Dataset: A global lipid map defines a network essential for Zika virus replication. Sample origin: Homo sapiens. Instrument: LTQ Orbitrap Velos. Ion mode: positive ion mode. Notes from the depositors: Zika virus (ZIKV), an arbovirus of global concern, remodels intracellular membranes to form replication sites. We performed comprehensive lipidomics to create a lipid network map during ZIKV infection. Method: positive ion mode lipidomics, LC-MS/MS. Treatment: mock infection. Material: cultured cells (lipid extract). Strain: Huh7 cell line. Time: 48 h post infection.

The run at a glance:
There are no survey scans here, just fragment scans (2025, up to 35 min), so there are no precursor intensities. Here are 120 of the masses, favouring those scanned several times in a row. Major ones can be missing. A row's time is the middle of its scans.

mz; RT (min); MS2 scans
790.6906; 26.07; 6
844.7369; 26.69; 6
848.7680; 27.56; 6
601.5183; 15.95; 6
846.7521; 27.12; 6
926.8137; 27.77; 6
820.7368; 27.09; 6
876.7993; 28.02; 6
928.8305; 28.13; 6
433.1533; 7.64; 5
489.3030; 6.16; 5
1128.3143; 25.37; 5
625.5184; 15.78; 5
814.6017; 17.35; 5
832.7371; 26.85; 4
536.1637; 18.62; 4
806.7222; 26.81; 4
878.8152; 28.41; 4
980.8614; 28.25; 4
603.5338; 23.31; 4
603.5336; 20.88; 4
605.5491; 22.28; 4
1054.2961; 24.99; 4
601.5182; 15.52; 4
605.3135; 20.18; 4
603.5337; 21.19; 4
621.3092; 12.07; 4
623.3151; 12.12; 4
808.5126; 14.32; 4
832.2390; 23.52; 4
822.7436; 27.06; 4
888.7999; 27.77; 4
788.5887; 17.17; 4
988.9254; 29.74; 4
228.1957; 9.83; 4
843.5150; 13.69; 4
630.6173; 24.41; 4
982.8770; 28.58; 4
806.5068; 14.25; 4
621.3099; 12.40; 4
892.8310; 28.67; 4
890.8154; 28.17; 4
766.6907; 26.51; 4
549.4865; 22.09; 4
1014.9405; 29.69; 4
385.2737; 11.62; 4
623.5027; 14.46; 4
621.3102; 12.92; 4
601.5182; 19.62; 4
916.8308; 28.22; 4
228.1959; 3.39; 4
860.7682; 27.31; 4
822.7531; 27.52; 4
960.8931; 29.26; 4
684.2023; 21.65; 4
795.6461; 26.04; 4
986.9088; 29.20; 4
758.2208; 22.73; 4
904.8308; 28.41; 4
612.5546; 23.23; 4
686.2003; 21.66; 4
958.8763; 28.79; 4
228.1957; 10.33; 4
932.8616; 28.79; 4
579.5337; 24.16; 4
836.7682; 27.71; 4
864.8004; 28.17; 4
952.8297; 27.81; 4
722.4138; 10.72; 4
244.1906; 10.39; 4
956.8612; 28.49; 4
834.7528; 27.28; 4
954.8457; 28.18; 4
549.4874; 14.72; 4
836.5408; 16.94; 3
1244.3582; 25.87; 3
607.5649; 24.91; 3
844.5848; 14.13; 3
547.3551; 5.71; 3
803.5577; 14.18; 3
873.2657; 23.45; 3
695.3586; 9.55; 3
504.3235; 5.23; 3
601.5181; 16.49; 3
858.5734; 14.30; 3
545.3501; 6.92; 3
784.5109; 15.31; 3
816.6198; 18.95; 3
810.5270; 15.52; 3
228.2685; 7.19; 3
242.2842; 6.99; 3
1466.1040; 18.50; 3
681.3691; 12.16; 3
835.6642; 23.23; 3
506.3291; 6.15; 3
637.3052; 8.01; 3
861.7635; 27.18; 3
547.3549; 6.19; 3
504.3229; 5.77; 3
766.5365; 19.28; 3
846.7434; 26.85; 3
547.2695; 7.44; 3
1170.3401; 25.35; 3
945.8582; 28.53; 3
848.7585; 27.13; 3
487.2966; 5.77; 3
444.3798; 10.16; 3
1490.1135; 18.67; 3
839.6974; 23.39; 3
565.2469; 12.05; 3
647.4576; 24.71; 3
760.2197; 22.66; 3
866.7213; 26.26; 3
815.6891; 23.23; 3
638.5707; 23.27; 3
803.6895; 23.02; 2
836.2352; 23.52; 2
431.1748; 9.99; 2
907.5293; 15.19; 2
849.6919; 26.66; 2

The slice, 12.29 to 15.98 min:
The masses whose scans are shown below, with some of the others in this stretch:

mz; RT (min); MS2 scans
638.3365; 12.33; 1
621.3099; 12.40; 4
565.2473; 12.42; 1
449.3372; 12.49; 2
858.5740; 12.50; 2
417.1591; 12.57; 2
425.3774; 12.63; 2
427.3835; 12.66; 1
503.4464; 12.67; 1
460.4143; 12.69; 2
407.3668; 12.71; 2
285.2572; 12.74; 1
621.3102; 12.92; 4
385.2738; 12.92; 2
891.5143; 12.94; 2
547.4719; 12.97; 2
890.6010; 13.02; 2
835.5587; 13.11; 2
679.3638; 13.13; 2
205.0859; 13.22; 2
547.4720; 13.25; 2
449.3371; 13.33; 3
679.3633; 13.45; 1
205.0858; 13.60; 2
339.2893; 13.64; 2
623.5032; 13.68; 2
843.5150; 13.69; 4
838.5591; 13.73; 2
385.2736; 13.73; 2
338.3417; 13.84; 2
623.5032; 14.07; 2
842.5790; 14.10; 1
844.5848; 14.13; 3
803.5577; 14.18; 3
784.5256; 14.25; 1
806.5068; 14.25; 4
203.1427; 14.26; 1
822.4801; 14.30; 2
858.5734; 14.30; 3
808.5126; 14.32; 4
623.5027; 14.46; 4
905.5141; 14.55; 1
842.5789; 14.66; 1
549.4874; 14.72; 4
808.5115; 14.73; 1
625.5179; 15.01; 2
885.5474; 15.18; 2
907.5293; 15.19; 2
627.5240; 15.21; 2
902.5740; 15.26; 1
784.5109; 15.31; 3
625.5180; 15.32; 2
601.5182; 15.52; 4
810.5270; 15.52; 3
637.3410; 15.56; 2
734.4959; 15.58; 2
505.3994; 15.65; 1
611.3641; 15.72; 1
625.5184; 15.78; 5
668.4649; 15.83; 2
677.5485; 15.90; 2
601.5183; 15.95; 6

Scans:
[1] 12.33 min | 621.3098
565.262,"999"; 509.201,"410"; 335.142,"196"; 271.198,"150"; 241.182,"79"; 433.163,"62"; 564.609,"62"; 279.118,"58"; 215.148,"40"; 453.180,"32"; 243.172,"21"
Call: The ion is C33H51O7P2+. A better scan would help confirm this.

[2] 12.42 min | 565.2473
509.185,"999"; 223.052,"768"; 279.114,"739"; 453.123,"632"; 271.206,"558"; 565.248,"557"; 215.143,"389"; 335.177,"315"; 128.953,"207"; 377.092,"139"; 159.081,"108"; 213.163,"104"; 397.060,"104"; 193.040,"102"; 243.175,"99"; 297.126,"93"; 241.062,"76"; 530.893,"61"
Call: Tentative composition C29H43O7P2+.
Fragment ions:
- m/z 159.081 C11H11O+
- m/z 213.163 C16H21+
- m/z 215.143 C15H19O+
- m/z 223.052 C11H12O3P+
- m/z 241.062 C11H14O4P+
- m/z 243.175 C17H23O+
- m/z 271.206 C19H27O+
- m/z 279.114 C15H20O3P+
- m/z 335.177 C19H28O3P+
- m/z 377.092 C15H23O7P2+
- m/z 397.060 C17H19O7P2+
- m/z 453.123 C21H27O7P2+
- m/z 509.185 C25H35O7P2+ (C4H8 lost)
- m/z 565.248 C29H43O7P2+ (precursor)

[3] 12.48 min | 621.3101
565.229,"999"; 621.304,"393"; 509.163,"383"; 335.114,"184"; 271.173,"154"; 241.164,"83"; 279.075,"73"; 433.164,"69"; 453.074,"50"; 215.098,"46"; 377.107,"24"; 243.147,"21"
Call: The ion is C33H51O7P2+. A better scan would help confirm this. Some main peaks are unassigned, so the spectrum may be mixed.

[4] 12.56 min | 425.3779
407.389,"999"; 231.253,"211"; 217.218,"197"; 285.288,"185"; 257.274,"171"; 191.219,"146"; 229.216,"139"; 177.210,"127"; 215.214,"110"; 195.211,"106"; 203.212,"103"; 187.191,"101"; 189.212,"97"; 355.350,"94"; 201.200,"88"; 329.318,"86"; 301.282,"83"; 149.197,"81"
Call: Tentative composition C30H49O+. A better scan would help confirm this. Some main peaks are unassigned, so the spectrum may be mixed.

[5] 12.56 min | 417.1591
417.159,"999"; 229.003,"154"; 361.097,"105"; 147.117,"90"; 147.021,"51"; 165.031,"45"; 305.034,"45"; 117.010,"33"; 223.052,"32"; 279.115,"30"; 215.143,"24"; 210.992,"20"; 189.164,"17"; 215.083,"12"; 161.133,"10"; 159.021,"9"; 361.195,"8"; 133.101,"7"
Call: Tentatively CC(C)(C)c1ccc(OP2OCC3(COP(O)OC3)CO2)c(C(C)(C)C)c1 (C19H30O6P2, [M+H]+).
Structure candidates for C19H30O6P2 [M+H]+, most likely first:
- 58% CC(C)(C)c1ccc(OP2OCC3(COP(O)OC3)CO2)c(C(C)(C)C)c1
- 42% other
Fragment ions:
- m/z 133.101 C10H13+
- m/z 147.021 C5H8O3P+
- m/z 147.117 C11H15+
- m/z 159.021 C6H8O3P+
- m/z 161.133 C12H17+
- m/z 189.164 C14H21+
- m/z 210.992 C5H9O5P2+
- m/z 215.083 C10H16O3P+
- m/z 215.143 C15H19O+
- m/z 223.052 C11H12O3P+
- m/z 229.003 C5H11O6P2+
- m/z 279.115 C15H20O3P+
- m/z 305.034 C11H15O6P2+
- m/z 361.097 C15H23O6P2+ (C4H8 lost)
- m/z 417.159 C19H31O6P2+ (precursor)

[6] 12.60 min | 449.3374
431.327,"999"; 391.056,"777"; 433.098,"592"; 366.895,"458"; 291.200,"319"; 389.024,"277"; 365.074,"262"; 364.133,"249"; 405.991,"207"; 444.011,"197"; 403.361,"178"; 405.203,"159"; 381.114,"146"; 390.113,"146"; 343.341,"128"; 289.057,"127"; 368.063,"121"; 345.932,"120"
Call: Tentative composition C26H45N2O4+. Some main peaks are unassigned, so the spectrum may be mixed.

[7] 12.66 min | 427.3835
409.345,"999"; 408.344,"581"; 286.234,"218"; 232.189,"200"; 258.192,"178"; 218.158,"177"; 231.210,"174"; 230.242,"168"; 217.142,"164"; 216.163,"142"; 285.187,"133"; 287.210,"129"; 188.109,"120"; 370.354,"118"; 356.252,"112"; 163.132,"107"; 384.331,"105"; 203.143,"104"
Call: Fragments with one fitting formula: 163.132 C8H19O3+. Formula: undetermined. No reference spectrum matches.

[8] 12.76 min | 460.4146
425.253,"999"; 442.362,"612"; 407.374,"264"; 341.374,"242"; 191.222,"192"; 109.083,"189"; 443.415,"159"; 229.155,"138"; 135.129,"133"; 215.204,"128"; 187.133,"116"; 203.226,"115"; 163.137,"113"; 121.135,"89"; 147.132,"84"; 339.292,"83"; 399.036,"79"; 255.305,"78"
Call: Tentative composition C30H54NO2+. Some main peaks are unassigned, so the spectrum may be mixed.

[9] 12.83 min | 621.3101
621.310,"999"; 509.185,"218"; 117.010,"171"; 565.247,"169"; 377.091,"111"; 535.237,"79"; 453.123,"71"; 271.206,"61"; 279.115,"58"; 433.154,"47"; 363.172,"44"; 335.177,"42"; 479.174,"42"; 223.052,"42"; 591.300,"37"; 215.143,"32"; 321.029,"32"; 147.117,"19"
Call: Tentatively CC(C)(C)c1ccc(OP2OCC3(CO2)COP(=O)(Oc2ccc(C(C)(C)C)cc2C(C)(C)C)OC3)c(C(C)(C)C)c1 (C33H50O7P2, [M+H]+).
Structure candidates for C33H50O7P2 [M+H]+, most likely first:
- 55% CC(C)(C)c1ccc(OP2OCC3(CO2)COP(=O)(Oc2ccc(C(C)(C)C)cc2C(C)(C)C)OC3)c(C(C)(C)C)c1
- 45% other
Fragment ions:
- m/z 147.117 C11H15+
- m/z 215.143 C15H19O+
- m/z 223.052 C11H12O3P+
- m/z 271.206 C19H27O+
- m/z 279.115 C15H20O3P+
- m/z 321.029 C11H15O7P2+
- m/z 335.177 C19H28O3P+
- m/z 363.172 C20H28O4P+
- m/z 377.091 C15H23O7P2+
- m/z 433.154 C19H31O7P2+
- m/z 453.123 C21H27O7P2+
- m/z 479.174 C24H33O6P2+
- m/z 509.185 C25H35O7P2+
- m/z 535.237 C28H41O6P2+ (C5H10O lost)
- m/z 565.247 C29H43O7P2+ (C4H8 lost)
- m/z 591.300 C32H49O6P2+ (CH2O lost)
- m/z 621.310 C33H51O7P2+ (precursor)

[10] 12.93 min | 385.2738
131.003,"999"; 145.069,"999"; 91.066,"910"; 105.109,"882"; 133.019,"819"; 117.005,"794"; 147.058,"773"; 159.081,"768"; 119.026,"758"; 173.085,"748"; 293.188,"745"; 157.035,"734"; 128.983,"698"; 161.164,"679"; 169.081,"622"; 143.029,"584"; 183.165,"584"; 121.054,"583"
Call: The ion is C25H37O3+. A better scan would help confirm this. Some main peaks are unassigned, so the spectrum may be mixed.

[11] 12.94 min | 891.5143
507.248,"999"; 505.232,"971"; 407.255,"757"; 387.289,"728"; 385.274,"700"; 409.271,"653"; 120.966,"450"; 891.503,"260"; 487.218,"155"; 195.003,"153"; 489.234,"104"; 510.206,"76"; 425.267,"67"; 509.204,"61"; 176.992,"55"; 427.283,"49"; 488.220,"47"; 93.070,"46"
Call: C50H77NaO10P+; most likely C50H77O10P as [M+Na]+. No structure assigned.
Fragment ions:
- m/z 93.070 C7H9+
- m/z 176.992 C3H7NaO5P+
- m/z 195.003 C3H9NaO6P+
- m/z 385.274 C25H37O3+
- m/z 387.289 C25H39O3+
- m/z 507.248 C25H41NaO7P+
- m/z 509.204 C27H35NaO6P+

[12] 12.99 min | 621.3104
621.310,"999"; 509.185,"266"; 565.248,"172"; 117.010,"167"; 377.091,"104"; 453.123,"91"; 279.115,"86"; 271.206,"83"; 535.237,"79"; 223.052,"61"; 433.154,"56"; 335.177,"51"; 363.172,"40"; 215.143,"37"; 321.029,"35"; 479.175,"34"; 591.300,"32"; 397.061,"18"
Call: Tentatively CC(C)(C)c1ccc(OP2OCC3(CO2)COP(=O)(Oc2ccc(C(C)(C)C)cc2C(C)(C)C)OC3)c(C(C)(C)C)c1 (C33H50O7P2, [M+H]+).
Structure candidates for C33H50O7P2 [M+H]+, most likely first:
- 55% CC(C)(C)c1ccc(OP2OCC3(CO2)COP(=O)(Oc2ccc(C(C)(C)C)cc2C(C)(C)C)OC3)c(C(C)(C)C)c1
- 45% other
Fragment ions:
- m/z 215.143 C15H19O+
- m/z 223.052 C11H12O3P+
- m/z 271.206 C19H27O+
- m/z 279.115 C15H20O3P+
- m/z 321.029 C11H15O7P2+
- m/z 335.177 C19H28O3P+
- m/z 363.172 C20H28O4P+
- m/z 377.091 C15H23O7P2+
- m/z 397.061 C17H19O7P2+
- m/z 433.154 C19H31O7P2+
- m/z 453.123 C21H27O7P2+
- m/z 479.175 C24H33O6P2+
- m/z 509.185 C25H35O7P2+
- m/z 535.237 C28H41O6P2+ (C5H10O lost)
- m/z 565.248 C29H43O7P2+ (C4H8 lost)
- m/z 591.300 C32H49O6P2+ (CH2O lost)
- m/z 621.310 C33H51O7P2+ (precursor)

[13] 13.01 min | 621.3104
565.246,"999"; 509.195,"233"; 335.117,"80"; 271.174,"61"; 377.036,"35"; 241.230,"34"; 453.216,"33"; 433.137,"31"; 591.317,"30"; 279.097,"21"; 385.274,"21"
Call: C33H51O7P2+; most likely C33H50O7P2 as [M+H]+. No structure assigned. A better scan would help confirm this.
Structure candidates for C33H50O7P2 [M+H]+, most likely first:
- 29% CC(C)(C)c1ccc(OP2OCC3(CO2)COP(=O)(Oc2ccc(C(C)(C)C)cc2C(C)(C)C)OC3)c(C(C)(C)C)c1
- 3% CC(C)(C)c1ccc(OP2(=O)OCC3(CO2)COP(=O)(c2ccc(C(C)(C)C)cc2C(C)(C)C)OC3)c(C(C)(C)C)c1 (in silico)
- 68% other
Fragment ions:
- m/z 335.117 C14H25O5P2+
- m/z 565.246 C29H43O7P2+ (C4H8 lost)

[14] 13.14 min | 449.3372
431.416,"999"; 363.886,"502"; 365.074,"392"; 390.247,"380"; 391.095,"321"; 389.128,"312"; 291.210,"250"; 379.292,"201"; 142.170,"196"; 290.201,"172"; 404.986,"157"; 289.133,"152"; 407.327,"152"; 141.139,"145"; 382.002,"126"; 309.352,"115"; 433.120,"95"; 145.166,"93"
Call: Tentative composition C26H45N2O4+. A better scan would help confirm this. Some main peaks are unassigned, so the spectrum may be mixed.

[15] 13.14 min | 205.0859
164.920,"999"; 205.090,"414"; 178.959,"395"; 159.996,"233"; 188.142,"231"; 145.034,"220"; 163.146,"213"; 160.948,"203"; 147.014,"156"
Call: Likely inorganic or metal-containing ion. A better scan would help confirm this.

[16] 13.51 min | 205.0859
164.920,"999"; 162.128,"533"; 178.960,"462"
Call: Likely inorganic or metal-containing ion. A better scan would help confirm this.

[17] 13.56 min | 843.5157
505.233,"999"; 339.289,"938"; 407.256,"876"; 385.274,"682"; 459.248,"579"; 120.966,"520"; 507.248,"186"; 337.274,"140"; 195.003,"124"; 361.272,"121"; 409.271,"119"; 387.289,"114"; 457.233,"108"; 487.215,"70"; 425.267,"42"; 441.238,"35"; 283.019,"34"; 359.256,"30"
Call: Tentative composition C46H77NaO10P+.
Fragment ions:
- m/z 195.003 C3H9NaO6P+
- m/z 337.274 C21H37O3+
- m/z 339.289 C21H39O3+
- m/z 385.274 C25H37O3+
- m/z 387.289 C25H39O3+

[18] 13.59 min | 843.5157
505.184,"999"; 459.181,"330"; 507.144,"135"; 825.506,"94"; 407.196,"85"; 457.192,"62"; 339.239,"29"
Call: Tentative composition C46H77NaO10P+. A better scan would help confirm this. Some main peaks are unassigned, so the spectrum may be mixed.

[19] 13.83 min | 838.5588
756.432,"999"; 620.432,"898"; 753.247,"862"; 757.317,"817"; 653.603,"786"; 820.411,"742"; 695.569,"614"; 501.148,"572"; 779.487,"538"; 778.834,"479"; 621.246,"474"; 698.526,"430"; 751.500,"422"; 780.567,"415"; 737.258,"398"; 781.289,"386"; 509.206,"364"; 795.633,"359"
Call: Tentative composition C46H81NO10P+. Another ion of the same compound would help confirm this.

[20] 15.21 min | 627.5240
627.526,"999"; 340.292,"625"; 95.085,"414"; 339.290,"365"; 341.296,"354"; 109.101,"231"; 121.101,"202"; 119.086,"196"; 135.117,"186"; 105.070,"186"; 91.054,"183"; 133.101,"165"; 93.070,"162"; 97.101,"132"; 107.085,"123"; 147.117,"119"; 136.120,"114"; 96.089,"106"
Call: Tentative composition C41H69O4+. The selected precursor is its M+2 isotope peak.

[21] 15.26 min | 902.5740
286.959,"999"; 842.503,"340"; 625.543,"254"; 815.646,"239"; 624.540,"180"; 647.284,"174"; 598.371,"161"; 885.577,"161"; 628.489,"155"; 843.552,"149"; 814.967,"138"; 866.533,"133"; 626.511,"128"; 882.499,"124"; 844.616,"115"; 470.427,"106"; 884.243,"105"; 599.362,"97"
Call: Tentative composition C47H85NO13P+.
Fragment ions:
- m/z 598.371 C28H57NO10P+
- m/z 625.543 C41H71NO3+•
- m/z 626.511 C33H73NO7P+
- m/z 628.489 C32H71NO8P+
- m/z 647.284 C30H48O13P+
- m/z 866.533 C47H79O12P+•
- m/z 885.577 C47H84NO12P+•

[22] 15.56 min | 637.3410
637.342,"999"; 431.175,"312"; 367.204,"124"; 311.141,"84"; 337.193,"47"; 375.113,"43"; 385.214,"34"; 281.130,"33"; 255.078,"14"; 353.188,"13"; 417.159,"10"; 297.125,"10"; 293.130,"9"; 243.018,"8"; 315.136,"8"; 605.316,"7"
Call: Formula candidates: C34H55O7P2+, score 0.51. The first would be C34H54O7P2 as [M+H]+. Under C34H55O7P2+: fragments: 431.175 C20H33O6P2+, 375.113 C16H25O6P2+, 367.204 C20H32O4P+, 353.188 C19H30O4P+, 337.193 C19H30O3P+, 311.141 C16H24O4P+, 281.130 C15H22O3P+, 255.078 C12H16O4P+. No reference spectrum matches.

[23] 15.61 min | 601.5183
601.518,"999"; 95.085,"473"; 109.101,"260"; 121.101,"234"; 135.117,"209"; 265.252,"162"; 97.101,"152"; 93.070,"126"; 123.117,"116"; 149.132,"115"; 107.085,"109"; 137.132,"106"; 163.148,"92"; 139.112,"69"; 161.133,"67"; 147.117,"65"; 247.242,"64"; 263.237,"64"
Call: C39H69O4+; most likely C39H70O5 as [M+H-H2O]+. No structure assigned.
Fragment ions:
- m/z 93.070 C7H9+
- m/z 95.085 C7H11+
- m/z 97.101 C7H13+
- m/z 107.085 C8H11+
- m/z 109.101 C8H13+
- m/z 121.101 C9H13+
- m/z 123.117 C9H15+
- m/z 135.117 C10H15+
- m/z 137.132 C10H17+
- m/z 139.112 C9H15O+
- m/z 147.117 C11H15+
- m/z 149.132 C11H17+
- m/z 161.133 C12H17+
- m/z 163.148 C12H19+
- m/z 247.242 C18H31+
- m/z 263.237 C18H31O+
- m/z 265.252 C18H33O+
- m/z 601.518 C39H69O4+ (precursor)

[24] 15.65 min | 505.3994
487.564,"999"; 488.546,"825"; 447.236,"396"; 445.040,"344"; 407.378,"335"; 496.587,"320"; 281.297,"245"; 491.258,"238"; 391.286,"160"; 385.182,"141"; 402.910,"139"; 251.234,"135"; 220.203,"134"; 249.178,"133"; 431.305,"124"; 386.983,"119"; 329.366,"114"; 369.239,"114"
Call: Tentative composition C30H53N2O4+. A better scan would help confirm this. Some main peaks are unassigned, so the spectrum may be mixed.

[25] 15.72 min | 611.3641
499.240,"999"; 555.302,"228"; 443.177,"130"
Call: Tentative composition C40H52O3P+.
Structure candidates for C40H51O3P [M+H]+, most likely first:
- 10% CC(C)(C)c1ccc(OP(Oc2ccc(-c3ccccc3)cc2)Oc2ccc(C(C)(C)C)cc2C(C)(C)C)c(C(C)(C)C)c1 (in silico)
- 90% other
Fragment ions:
- m/z 443.177 C28H28O3P+
- m/z 499.240 C32H36O3P+
- m/z 555.302 C36H44O3P+ (C4H8 lost)

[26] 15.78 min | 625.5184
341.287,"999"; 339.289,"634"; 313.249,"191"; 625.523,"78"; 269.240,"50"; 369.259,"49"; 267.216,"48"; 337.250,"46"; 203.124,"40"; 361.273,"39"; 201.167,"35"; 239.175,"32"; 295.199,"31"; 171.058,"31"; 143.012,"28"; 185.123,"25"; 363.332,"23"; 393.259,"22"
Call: The ion is C41H69O4+. A better scan would help confirm this.

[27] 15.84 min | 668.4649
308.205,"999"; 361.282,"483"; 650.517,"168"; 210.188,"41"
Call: The ion is C37H67NO7P+. A better scan would help confirm this.

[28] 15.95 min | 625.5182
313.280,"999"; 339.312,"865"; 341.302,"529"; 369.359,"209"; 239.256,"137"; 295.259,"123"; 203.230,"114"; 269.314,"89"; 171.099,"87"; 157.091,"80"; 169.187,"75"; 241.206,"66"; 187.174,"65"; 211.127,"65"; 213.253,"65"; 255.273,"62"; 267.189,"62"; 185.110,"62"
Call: The ion is C41H69O4+. A better scan would help confirm this. Some main peaks are unassigned, so the spectrum may be mixed.

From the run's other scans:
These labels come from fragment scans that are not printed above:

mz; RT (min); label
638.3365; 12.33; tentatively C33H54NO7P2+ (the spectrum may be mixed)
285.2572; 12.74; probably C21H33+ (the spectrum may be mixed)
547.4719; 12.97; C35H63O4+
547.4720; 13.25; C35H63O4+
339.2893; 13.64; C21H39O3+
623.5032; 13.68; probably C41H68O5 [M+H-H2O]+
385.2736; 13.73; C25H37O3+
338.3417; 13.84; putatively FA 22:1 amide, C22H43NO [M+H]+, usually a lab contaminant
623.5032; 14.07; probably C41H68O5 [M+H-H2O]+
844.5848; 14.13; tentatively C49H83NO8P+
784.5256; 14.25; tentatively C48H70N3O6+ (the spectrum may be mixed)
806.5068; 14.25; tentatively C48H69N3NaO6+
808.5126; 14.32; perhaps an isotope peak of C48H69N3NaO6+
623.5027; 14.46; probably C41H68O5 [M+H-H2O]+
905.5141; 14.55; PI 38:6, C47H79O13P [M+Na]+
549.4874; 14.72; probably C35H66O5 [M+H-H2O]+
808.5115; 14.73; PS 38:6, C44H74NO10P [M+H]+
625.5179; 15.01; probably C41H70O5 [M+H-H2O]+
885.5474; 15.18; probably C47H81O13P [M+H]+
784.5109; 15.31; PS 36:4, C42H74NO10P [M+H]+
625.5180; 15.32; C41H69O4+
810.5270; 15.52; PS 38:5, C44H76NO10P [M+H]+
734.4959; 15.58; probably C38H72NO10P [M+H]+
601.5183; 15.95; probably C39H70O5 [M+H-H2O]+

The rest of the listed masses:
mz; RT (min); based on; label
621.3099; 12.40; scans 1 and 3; probably C33H51O7P2+
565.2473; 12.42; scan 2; tentatively C29H43O7P2+
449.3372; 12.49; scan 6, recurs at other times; tentatively C26H45N2O4+ (the spectrum may be mixed) (perhaps background, or a peak's tail)
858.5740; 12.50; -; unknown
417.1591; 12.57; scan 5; tentatively CC(C)(C)c1ccc(OP2OCC3(COP(O)OC3)CO2)c(C(C)(C)C)c1, C19H30O6P2 [M+H]+, usually a lab contaminant
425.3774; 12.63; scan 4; tentatively C30H49O+ (the spectrum may be mixed)
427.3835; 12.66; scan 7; unknown
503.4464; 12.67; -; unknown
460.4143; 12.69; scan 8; tentatively C30H54NO2+ (the spectrum may be mixed)
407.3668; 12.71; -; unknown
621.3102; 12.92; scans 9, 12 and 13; tentatively CC(C)(C)c1ccc(OP2OCC3(CO2)COP(=O)(Oc2ccc(C(C)(C)C)cc2C(C)(C)C)OC3)c(C(C)(C)C)c1, C33H50O7P2 [M+H]+, usually a lab contaminant
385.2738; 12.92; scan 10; probably C25H37O3+ (the spectrum may be mixed)
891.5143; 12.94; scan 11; probably C50H77O10P [M+Na]+
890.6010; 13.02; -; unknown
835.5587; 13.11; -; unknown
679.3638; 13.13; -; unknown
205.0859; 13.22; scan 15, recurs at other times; probably an inorganic or metal-containing ion (perhaps background, or a peak's tail)
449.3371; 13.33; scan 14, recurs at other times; tentatively C26H45N2O4+ (the spectrum may be mixed) (perhaps background, or a peak's tail)
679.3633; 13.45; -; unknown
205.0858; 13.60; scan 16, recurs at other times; probably an inorganic or metal-containing ion (perhaps background, or a peak's tail)
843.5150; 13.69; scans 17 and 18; tentatively C46H77NaO10P+
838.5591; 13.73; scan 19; tentatively C46H81NO10P+
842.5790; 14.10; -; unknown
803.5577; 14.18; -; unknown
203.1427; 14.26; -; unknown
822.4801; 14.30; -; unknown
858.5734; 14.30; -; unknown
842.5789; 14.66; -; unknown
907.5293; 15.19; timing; probably [M+Na]+ of the molecule that gives 885.5474 (C47H81O13P)
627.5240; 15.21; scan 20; perhaps an isotope peak of C41H69O4+
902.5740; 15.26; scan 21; tentatively C47H85NO13P+
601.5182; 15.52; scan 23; probably C39H70O5 [M+H-H2O]+
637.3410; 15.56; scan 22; unknown
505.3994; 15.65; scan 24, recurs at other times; tentatively C30H53N2O4+ (the spectrum may be mixed) (perhaps background, or a peak's tail)
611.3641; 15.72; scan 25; tentatively C40H52O3P+
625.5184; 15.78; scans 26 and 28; probably C41H69O4+
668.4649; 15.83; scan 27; probably C37H67NO7P+
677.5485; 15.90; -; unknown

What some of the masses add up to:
- At 15.18 min, 2 masses probably come from one molecule, C47H81O13P: 885.5474 [M+H]+ and 907.5293 [M+Na]+.